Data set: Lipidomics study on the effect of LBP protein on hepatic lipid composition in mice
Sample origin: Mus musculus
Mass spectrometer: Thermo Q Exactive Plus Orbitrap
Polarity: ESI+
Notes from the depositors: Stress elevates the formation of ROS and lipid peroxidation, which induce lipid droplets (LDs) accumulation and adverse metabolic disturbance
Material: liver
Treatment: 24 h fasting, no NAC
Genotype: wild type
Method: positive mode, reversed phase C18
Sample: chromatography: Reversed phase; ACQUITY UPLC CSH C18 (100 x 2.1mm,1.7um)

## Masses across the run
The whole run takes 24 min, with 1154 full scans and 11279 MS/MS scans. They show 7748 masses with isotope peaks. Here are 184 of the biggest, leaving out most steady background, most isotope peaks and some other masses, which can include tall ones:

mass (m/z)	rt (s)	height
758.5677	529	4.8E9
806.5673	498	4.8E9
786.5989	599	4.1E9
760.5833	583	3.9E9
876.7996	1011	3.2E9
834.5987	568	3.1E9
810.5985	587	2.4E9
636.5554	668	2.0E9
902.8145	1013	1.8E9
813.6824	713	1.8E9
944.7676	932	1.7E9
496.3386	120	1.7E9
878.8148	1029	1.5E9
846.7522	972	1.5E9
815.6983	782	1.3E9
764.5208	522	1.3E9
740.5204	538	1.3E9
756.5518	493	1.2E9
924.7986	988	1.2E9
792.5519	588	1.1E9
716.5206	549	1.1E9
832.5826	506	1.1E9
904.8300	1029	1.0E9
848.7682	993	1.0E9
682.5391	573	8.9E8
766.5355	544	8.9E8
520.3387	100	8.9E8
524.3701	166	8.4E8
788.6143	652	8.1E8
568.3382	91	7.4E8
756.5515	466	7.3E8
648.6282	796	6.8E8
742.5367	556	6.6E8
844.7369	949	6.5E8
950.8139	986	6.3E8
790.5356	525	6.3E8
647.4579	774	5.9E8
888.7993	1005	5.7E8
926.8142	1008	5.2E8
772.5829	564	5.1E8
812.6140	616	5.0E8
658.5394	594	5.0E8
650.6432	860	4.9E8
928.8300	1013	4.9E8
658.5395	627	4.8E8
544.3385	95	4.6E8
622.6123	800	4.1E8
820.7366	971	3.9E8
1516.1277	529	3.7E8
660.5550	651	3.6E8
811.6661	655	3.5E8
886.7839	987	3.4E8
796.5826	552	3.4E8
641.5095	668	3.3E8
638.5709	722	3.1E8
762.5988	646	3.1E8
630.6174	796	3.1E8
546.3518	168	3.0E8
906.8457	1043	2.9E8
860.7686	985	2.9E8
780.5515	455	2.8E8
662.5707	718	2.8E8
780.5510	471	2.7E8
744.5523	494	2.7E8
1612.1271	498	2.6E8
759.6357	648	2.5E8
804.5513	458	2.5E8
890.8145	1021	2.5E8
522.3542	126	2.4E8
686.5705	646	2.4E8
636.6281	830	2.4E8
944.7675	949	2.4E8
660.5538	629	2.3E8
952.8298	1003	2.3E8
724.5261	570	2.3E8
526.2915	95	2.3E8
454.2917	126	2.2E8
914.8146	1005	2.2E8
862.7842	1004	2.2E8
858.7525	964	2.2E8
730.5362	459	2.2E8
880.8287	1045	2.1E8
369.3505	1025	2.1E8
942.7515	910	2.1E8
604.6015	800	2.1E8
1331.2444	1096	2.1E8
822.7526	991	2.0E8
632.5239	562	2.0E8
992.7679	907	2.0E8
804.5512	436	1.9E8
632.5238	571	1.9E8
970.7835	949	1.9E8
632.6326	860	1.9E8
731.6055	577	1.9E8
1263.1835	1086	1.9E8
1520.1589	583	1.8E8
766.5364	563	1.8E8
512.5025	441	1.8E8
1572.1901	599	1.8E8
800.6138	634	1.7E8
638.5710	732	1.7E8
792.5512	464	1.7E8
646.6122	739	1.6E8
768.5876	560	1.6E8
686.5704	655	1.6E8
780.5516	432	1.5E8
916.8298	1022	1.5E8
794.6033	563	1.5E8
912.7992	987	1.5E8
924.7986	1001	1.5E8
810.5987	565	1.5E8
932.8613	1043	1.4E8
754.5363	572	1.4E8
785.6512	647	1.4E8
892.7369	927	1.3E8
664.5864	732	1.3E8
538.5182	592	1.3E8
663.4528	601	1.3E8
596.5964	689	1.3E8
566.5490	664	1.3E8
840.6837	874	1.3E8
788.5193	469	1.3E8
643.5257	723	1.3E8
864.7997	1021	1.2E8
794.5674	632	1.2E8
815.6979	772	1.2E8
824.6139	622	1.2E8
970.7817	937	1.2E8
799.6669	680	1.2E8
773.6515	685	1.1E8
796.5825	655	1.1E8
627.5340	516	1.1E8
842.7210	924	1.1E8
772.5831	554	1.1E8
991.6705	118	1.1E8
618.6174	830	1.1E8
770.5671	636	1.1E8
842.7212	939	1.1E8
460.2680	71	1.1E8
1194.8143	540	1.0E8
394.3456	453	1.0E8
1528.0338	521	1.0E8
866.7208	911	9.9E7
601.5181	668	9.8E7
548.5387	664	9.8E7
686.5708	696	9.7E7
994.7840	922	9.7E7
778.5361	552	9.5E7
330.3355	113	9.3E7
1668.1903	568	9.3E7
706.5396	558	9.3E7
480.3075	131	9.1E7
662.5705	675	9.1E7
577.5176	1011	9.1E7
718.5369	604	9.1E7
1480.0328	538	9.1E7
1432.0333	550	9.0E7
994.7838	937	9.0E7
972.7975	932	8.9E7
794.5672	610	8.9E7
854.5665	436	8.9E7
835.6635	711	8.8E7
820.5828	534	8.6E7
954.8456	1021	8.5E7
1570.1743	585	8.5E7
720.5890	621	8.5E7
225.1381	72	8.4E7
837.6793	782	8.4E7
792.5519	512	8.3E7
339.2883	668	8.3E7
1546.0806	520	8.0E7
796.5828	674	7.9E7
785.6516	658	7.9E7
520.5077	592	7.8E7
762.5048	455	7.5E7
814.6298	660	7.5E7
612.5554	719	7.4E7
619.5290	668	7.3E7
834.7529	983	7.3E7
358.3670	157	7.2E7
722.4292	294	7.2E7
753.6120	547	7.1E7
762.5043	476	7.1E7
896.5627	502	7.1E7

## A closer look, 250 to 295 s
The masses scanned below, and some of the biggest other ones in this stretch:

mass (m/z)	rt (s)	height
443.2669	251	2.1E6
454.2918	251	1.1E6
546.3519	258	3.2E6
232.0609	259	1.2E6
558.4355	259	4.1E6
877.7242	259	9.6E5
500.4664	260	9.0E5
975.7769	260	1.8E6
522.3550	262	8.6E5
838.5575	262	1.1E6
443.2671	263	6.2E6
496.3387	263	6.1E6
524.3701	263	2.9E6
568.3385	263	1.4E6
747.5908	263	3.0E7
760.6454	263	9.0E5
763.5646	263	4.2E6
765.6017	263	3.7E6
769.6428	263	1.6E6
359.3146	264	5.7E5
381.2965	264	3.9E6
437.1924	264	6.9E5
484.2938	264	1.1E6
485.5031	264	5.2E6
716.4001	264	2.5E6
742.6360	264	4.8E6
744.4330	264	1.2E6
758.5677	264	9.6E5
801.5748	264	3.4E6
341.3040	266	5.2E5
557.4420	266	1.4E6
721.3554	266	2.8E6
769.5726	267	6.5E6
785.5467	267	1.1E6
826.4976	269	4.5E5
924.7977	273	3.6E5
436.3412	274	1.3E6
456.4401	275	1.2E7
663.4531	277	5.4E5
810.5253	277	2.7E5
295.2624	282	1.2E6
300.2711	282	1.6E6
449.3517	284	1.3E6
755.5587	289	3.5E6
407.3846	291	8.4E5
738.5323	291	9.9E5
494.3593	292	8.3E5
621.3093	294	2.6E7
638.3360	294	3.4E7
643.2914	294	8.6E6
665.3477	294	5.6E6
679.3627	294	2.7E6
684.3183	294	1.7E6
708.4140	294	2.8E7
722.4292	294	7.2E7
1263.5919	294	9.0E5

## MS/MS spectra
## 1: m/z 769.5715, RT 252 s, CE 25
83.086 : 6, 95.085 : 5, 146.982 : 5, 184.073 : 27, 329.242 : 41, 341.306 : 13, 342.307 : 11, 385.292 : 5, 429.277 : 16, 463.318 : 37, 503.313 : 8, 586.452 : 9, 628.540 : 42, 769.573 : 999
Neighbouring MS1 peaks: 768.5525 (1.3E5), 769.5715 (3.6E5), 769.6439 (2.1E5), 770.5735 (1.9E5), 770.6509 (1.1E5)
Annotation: Small ions: 95.085 C7H11+, 83.086 C6H11+.

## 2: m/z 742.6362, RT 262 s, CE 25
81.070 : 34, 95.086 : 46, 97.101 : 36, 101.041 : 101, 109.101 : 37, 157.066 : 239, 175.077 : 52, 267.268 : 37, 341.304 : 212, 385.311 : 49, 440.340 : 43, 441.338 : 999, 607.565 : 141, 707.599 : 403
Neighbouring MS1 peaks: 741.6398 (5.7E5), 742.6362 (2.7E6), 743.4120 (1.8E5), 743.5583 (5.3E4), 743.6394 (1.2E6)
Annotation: Level 3: DG 18:0_26:6 | C47H80O5 | [M+NH4]+. Chain lengths come from the fragments; sn-positions and double-bond positions are open.
Annotated peaks:
m/z 95.086 C7H11+
m/z 341.304 C21H41O3+
m/z 385.311 C26H41O2+
m/z 441.338 C29H45O3+
m/z 607.565 C39H75O4+
m/z 707.599 C47H79O4+ (H2O + NH3 lost)

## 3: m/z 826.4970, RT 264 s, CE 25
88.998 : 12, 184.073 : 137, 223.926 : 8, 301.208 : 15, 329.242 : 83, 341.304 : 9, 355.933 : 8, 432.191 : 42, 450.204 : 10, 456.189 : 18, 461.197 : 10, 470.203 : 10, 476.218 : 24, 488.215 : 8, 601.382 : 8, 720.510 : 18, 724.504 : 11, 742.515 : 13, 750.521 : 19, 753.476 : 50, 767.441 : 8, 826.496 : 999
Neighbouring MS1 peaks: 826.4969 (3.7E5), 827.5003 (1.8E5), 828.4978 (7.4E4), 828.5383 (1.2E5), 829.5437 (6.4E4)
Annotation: Probably PS 36:2, C42H78NO10P, as [M+K]+. Another ion of the same compound would help confirm this. (p = 0.75).
Annotated peaks:
m/z 432.191 C18H36KNO6P+
m/z 476.218 C20H40KNO7P+
m/z 720.510 C40H76KNO5P+
m/z 742.515 C39H78KNO7P+ (C3O3 lost)
m/z 826.496 C42H78KNO10P+ precursor

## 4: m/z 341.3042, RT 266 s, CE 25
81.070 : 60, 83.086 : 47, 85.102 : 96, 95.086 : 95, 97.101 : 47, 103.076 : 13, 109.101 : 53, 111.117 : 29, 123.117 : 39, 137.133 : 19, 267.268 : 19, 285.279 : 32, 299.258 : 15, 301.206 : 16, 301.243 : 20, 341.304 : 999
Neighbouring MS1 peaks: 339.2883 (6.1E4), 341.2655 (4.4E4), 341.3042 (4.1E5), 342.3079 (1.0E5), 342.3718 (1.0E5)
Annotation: Comes out with scan 2, which has this ion among its fragments, so it may be a piece formed before the scan. Going by this scan only: The ion is C21H41O3+. (p = 1.00). Class: Glycerolipids. May be an in-source fragment.
Annotated peaks:
m/z 81.070 C6H9+
m/z 83.086 C6H11+
m/z 85.102 C6H13+
m/z 95.086 C7H11+
m/z 97.101 C7H13+
m/z 103.076 C5H11O2+
m/z 109.101 C8H13+
m/z 111.117 C8H15+
m/z 123.117 C9H15+
m/z 137.133 C10H17+
m/z 267.268 C18H35O+ (C3H6O2 lost)
m/z 285.279 C18H37O2+ (C3H4O lost)
m/z 299.258 C18H35O3+ (C3H6 lost)
m/z 341.304 C21H41O3+ precursor

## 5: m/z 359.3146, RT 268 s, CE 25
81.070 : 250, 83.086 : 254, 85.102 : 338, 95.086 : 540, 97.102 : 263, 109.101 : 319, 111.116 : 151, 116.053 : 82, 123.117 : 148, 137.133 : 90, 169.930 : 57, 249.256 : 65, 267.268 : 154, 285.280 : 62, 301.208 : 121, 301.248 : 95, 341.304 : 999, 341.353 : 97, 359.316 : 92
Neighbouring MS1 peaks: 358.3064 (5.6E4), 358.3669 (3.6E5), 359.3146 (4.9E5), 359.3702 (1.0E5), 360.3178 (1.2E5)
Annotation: Level 3: C21H42O4 | [M+H]+ | MG 18:0 or isomer. Branching and the place of the chain on the backbone are not determined. Class: monoacylglycerol.
Annotated peaks:
m/z 81.070 C6H9+
m/z 83.086 C6H11+
m/z 85.102 C6H13+
m/z 95.086 C7H11+
m/z 97.102 C7H13+
m/z 109.101 C8H13+
m/z 111.116 C8H15+
m/z 123.117 C9H15+
m/z 137.133 C10H17+
m/z 267.268 C18H35O+ (C3H8O3 lost)
m/z 285.280 C18H37O2+ (C3H6O2 lost)
m/z 341.304 C21H41O3+ (H2O lost)
m/z 359.316 C21H43O4+ precursor

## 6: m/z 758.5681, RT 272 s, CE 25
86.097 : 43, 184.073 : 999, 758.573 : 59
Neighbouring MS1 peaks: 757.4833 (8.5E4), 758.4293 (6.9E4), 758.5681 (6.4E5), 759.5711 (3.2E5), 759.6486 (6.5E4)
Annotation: [M+H]+ of PC 34:2, C42H80NO8P. (p = 0.99).
Annotated peaks:
m/z 86.097 C5H12N+
m/z 184.073 C5H15NO4P+
m/z 758.573 C42H81NO8P+ precursor

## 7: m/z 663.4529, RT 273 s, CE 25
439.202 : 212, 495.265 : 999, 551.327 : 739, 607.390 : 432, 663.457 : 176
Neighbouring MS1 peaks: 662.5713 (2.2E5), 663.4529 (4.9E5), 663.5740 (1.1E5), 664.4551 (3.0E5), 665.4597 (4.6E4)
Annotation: Tris(2,4-di-tert-butylphenyl)phosphate, C42H63O4P, [M+H]+, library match (level 2). SMILES CC(C)(C)c1ccc(OP(=O)(Oc2ccc(C(C)(C)C)cc2C(C)(C)C)Oc2ccc(C(C)(C)C)cc2C(C)(C)C)c(C(C)(C)C)c1. Compound class: Organic acids and derivatives / Organic phosphoric acids and derivatives.
Annotated peaks:
m/z 439.202 C26H32O4P+
m/z 495.265 C30H40O4P+
m/z 551.327 C34H48O4P+
m/z 607.390 C38H56O4P+ (C4H8 lost)
m/z 663.457 C42H64O4P+ precursor

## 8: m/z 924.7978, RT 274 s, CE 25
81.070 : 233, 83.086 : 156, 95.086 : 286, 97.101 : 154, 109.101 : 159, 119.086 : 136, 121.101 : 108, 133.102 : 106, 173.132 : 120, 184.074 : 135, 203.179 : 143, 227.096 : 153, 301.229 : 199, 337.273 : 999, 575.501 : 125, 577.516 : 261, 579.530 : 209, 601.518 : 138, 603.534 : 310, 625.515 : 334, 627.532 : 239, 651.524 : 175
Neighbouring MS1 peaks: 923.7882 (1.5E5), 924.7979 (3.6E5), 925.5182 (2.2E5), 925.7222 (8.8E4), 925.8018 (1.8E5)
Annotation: triacylglycerol; TG 56:6; C59H102O6; [M+NH4]+.
Annotated peaks:
m/z 81.070 C6H9+
m/z 83.086 C6H11+
m/z 95.086 C7H11+
m/z 97.101 C7H13+
m/z 109.101 C8H13+
m/z 119.086 C9H11+
m/z 121.101 C9H13+
m/z 133.102 C10H13+
m/z 173.132 C13H17+
m/z 203.179 C15H23+
m/z 337.273 C21H37O3+
m/z 601.518 C39H69O4+
m/z 603.534 C39H71O4+
m/z 651.524 C42H69NO4+•

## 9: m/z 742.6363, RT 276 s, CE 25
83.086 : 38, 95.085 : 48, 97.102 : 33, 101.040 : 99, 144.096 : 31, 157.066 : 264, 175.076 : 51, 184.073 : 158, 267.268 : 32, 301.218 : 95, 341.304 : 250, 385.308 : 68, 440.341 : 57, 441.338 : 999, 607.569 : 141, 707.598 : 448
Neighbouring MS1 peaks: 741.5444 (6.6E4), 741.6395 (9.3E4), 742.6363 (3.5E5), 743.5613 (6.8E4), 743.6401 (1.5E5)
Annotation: Lipid: DG 18:0_26:6 (C47H80O5, [M+NH4]+).
Annotated peaks:
m/z 95.085 C7H11+
m/z 157.066 C11H9O+
m/z 175.076 C11H11O2+
m/z 301.218 C20H29O2+
m/z 341.304 C21H41O3+
m/z 441.338 C29H45O3+
m/z 607.569 C39H75O4+
m/z 707.598 C47H79O4+ (H2O + NH3 lost)

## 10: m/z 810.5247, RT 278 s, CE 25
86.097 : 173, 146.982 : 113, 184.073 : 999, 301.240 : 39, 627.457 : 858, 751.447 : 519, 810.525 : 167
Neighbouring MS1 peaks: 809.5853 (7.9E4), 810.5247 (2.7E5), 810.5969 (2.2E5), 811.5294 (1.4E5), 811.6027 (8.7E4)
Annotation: The ion is C42H78NNaO10P+. (p = 0.97). Class: Glycerophospholipids. Another ion of the same compound would help confirm this.
Annotated peaks:
m/z 86.097 C5H12N+
m/z 146.982 C2H5NaO4P+
m/z 627.457 C39H64O4P+
m/z 810.525 C42H78NNaO10P+ precursor

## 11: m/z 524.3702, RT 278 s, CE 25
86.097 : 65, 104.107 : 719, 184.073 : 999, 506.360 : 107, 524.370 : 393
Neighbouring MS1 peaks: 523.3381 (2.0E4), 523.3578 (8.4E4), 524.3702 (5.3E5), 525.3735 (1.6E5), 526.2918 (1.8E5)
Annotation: LPC 18:0, C26H54NO7P, [M+H]+; lysophosphatidylcholine by its class-specific fragments.
Annotated peaks:
m/z 86.097 C5H12N+
m/z 104.107 C5H14NO+
m/z 184.073 C5H15NO4P+
m/z 506.360 C26H53NO6P+ (H2O lost)
m/z 524.370 C26H55NO7P+ precursor

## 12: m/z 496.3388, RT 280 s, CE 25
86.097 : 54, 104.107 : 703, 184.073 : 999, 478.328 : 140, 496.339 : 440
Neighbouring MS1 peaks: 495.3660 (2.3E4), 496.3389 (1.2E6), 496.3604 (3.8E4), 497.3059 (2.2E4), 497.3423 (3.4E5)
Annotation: lysophosphatidylcholine; LPC 16:0; C24H50NO7P; [M+H]+.
Annotated peaks:
m/z 86.097 C5H12N+
m/z 104.107 C5H14NO+
m/z 184.073 C5H15NO4P+
m/z 478.328 C24H49NO6P+ (H2O lost)
m/z 496.339 C24H51NO7P+ precursor

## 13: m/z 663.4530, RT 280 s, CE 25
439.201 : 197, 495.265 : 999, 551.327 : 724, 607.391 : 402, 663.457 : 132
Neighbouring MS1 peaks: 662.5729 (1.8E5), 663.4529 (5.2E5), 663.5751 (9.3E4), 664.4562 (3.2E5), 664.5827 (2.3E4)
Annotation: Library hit: Tris(2,4-di-tert-butylphenyl)phosphate; C42H63O4P; [M+H]+; CC(C)(C)c1ccc(OP(=O)(Oc2ccc(C(C)(C)C)cc2C(C)(C)C)Oc2ccc(C(C)(C)C)cc2C(C)(C)C)c(C(C)(C)C)c1. Compound class: Organic acids and derivatives / Organic phosphoric acids and derivatives.
Annotated peaks:
m/z 495.265 C30H40O4P+
m/z 551.327 C34H48O4P+
m/z 607.391 C38H56O4P+ (C4H8 lost)
m/z 663.457 C42H64O4P+ precursor

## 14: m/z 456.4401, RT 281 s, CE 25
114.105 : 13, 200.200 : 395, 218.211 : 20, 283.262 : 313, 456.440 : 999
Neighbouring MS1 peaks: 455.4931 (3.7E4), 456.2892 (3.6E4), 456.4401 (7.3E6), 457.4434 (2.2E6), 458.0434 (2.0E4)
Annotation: The ion is C28H58NO3+. This scan alone may not settle the call. (p = 0.93).
Annotated peaks:
m/z 200.200 C12H26NO+
m/z 218.211 C12H28NO2+
m/z 283.262 C18H35O2+
m/z 456.440 C28H58NO3+ precursor

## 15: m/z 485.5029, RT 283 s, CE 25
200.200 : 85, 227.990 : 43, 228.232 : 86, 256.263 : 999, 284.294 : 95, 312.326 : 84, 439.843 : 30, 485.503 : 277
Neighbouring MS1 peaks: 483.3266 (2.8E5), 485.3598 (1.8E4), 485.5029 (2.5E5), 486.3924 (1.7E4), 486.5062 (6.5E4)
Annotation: Ranked ion formulas (unconfirmed): C30H65N2O2+ 0.75. If right, neutral C30H64N2O2, [M+H]+. Assuming C30H65N2O2+: peaks explained: 312.326 C20H42NO+, 256.263 C16H34NO+, 228.232 C14H30NO+, 200.200 C12H26NO+.

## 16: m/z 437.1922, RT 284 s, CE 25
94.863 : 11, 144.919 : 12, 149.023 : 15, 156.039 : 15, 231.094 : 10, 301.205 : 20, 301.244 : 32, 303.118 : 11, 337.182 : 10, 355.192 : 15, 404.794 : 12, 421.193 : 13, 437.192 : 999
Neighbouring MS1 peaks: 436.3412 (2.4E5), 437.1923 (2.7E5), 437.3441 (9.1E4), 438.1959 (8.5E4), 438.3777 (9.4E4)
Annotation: Tentative composition C24H30NaO6+. This scan alone may not settle the call.

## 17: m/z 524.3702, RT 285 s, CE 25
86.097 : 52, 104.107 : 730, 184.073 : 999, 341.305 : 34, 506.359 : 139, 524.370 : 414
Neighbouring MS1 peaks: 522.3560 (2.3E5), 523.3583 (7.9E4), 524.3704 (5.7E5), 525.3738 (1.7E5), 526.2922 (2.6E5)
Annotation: lysophosphatidylcholine; LPC 18:0; C26H54NO7P; [M+H]+.
Annotated peaks:
m/z 86.097 C5H12N+
m/z 104.107 C5H14NO+
m/z 184.073 C5H15NO4P+
m/z 524.370 C26H55NO7P+ precursor

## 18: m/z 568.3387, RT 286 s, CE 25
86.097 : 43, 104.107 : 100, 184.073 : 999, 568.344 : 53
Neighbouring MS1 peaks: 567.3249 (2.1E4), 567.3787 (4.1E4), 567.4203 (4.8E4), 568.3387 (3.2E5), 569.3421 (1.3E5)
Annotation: [M+H]+ of LPC 22:6, C30H50NO7P (rule-based lipid annotation).
Annotated peaks:
m/z 86.097 C5H12N+
m/z 104.107 C5H14NO+
m/z 184.073 C5H15NO4P+
m/z 568.344 C30H51NO7P+ precursor

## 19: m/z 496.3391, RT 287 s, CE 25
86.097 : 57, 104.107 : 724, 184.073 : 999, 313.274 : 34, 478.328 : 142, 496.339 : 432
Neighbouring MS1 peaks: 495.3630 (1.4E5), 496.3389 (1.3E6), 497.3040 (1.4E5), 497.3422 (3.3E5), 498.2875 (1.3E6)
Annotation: Fragments are those of a lysophosphatidylcholine. Mass fits LPC 16:0, C24H50NO7P, as [M+H]+.
Annotated peaks:
m/z 86.097 C5H12N+
m/z 104.107 C5H14NO+
m/z 184.073 C5H15NO4P+
m/z 478.328 C24H49NO6P+ (H2O lost)
m/z 496.339 C24H51NO7P+ precursor

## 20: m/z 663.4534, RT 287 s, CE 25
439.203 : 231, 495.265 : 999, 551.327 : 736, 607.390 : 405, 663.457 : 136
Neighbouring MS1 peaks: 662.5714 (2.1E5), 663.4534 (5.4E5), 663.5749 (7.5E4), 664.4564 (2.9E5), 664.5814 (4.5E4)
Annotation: C42H63O4P, seen as [M+H]+. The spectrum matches Tris(2,4-di-tert-butylphenyl)phosphate, CC(C)(C)c1ccc(OP(=O)(Oc2ccc(C(C)(C)C)cc2C(C)(C)C)Oc2ccc(C(C)(C)C)cc2C(C)(C)C)c(C(C)(C)C)c1 (MSI level 2). Stereochemistry is not determined. Class: Organic phosphoric acids and derivatives.
Annotated peaks:
m/z 439.203 C26H32O4P+
m/z 495.265 C30H40O4P+
m/z 551.327 C34H48O4P+
m/z 607.390 C38H56O4P+ (C4H8 lost)
m/z 663.457 C42H64O4P+ precursor

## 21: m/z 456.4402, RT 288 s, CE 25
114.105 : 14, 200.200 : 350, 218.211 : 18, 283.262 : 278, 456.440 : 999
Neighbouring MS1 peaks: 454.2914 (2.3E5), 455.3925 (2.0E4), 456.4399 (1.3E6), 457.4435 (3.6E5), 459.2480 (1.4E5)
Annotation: The ion is C28H58NO3+. This scan alone may not settle the call. (p = 0.96).
Annotated peaks:
m/z 200.200 C12H26NO+
m/z 218.211 C12H28NO2+
m/z 456.440 C28H58NO3+ precursor

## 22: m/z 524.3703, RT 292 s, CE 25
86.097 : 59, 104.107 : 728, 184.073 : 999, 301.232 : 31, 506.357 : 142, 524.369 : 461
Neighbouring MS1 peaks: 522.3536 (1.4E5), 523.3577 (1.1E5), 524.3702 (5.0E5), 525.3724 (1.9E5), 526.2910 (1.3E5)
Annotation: lysophosphatidylcholine; LPC 18:0; C26H54NO7P; [M+H]+. The spectrum gives chain length, not branching or attachment site.
Annotated peaks:
m/z 86.097 C5H12N+
m/z 104.107 C5H14NO+
m/z 184.073 C5H15NO4P+
m/z 524.369 C26H55NO7P+ precursor

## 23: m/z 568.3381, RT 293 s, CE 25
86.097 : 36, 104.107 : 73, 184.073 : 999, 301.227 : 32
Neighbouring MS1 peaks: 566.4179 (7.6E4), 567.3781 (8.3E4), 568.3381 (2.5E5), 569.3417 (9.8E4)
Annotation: [M+H]+ of LPC 22:6, C30H50NO7P (rule-based lipid annotation). Double-bond position and branching are not determined.
Annotated peaks:
m/z 104.107 C5H14NO+
m/z 184.073 C5H15NO4P+

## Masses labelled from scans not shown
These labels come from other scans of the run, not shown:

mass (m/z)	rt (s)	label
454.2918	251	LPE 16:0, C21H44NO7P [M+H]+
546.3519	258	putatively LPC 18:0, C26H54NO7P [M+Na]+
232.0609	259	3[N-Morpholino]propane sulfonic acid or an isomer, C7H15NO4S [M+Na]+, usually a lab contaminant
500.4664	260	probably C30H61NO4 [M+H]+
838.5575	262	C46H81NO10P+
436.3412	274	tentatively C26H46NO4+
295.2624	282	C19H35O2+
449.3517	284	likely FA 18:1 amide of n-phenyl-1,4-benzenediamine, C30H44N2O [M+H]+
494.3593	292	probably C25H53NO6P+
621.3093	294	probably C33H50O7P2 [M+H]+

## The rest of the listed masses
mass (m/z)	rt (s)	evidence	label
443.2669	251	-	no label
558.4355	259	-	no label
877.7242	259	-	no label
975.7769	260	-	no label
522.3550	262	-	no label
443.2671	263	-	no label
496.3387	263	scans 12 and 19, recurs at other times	LPC 16:0, C24H50NO7P [M+H]+ (perhaps background, or a peak's tail)
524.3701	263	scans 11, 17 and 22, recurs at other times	LPC 18:0, C26H54NO7P [M+H]+ (perhaps background, or a peak's tail)
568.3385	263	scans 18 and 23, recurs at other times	LPC 22:6, C30H50NO7P [M+H]+ (perhaps background, or a peak's tail)
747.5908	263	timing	probably [M+Na]+ of the molecule that gives 742.6360 (DG 18:0_26:6)
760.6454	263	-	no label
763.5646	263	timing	probably [M+K]+ of the molecule that gives 742.6360 (DG 18:0_26:6)
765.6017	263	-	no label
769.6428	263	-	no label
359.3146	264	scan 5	tentatively MG 18:0 or an isomer, C21H42O4 [M+H]+
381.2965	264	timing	probably [M+Na]+ of the molecule that gives 359.3146 (tentatively MG 18:0 or an isomer)
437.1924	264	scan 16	tentatively C24H30NaO6+
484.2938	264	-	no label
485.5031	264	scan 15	no label
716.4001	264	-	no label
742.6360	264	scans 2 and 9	DG 18:0_26:6, C47H80O5 [M+NH4]+
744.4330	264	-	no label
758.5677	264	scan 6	PC 34:2, C42H80NO8P [M+H]+
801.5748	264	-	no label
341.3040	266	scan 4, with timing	C21H41O3+, probably an in-source fragment of the molecule that gives 742.6360 (DG 18:0_26:6)
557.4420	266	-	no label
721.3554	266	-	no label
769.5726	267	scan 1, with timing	probably [M+2Na-H]+ of the molecule that gives 742.6360 (DG 18:0_26:6)
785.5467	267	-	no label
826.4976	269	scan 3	likely PS 36:2, C42H78NO10P [M+K]+
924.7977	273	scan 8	TG 56:6, C59H102O6 [M+NH4]+
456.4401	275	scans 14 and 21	probably C28H58NO3+
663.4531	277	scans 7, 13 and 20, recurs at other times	putatively Tris(2,4-di-tert-butylphenyl)phosphate, C42H63O4P [M+H]+, usually a lab contaminant (perhaps background, or a peak's tail)
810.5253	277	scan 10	probably C42H78NNaO10P+
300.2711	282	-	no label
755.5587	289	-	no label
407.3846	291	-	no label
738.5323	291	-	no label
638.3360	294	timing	probably [M+NH4]+ of the molecule that gives 621.3093 (C33H50O7P2)
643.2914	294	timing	probably [M+Na]+ of the molecule that gives 621.3093 (C33H50O7P2)
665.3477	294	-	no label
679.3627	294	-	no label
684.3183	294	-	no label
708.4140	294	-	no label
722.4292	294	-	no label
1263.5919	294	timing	probably [2M+Na]+ of the molecule that gives 621.3093 (C33H50O7P2)

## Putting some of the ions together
- At 264 s, 5 masses probably come from one molecule, DG 18:0_26:6 (C47H80O5): 742.6360 [M+NH4]+, 747.5908 [M+Na]+, 763.5646 [M+K]+, 769.5726 [M+2Na-H]+ and 341.3040 fragment.
- At 264 s, 2 masses probably come from one molecule, tentatively MG 18:0 or an isomer (C21H42O4): 359.3146 [M+H]+ and 381.2965 [M+Na]+.
- At 294 s, 4 masses probably come from one molecule, C33H50O7P2: 621.3093 [M+H]+, 643.2914 [M+Na]+, 638.3360 [M+NH4]+ and 1263.5919 [2M+Na]+.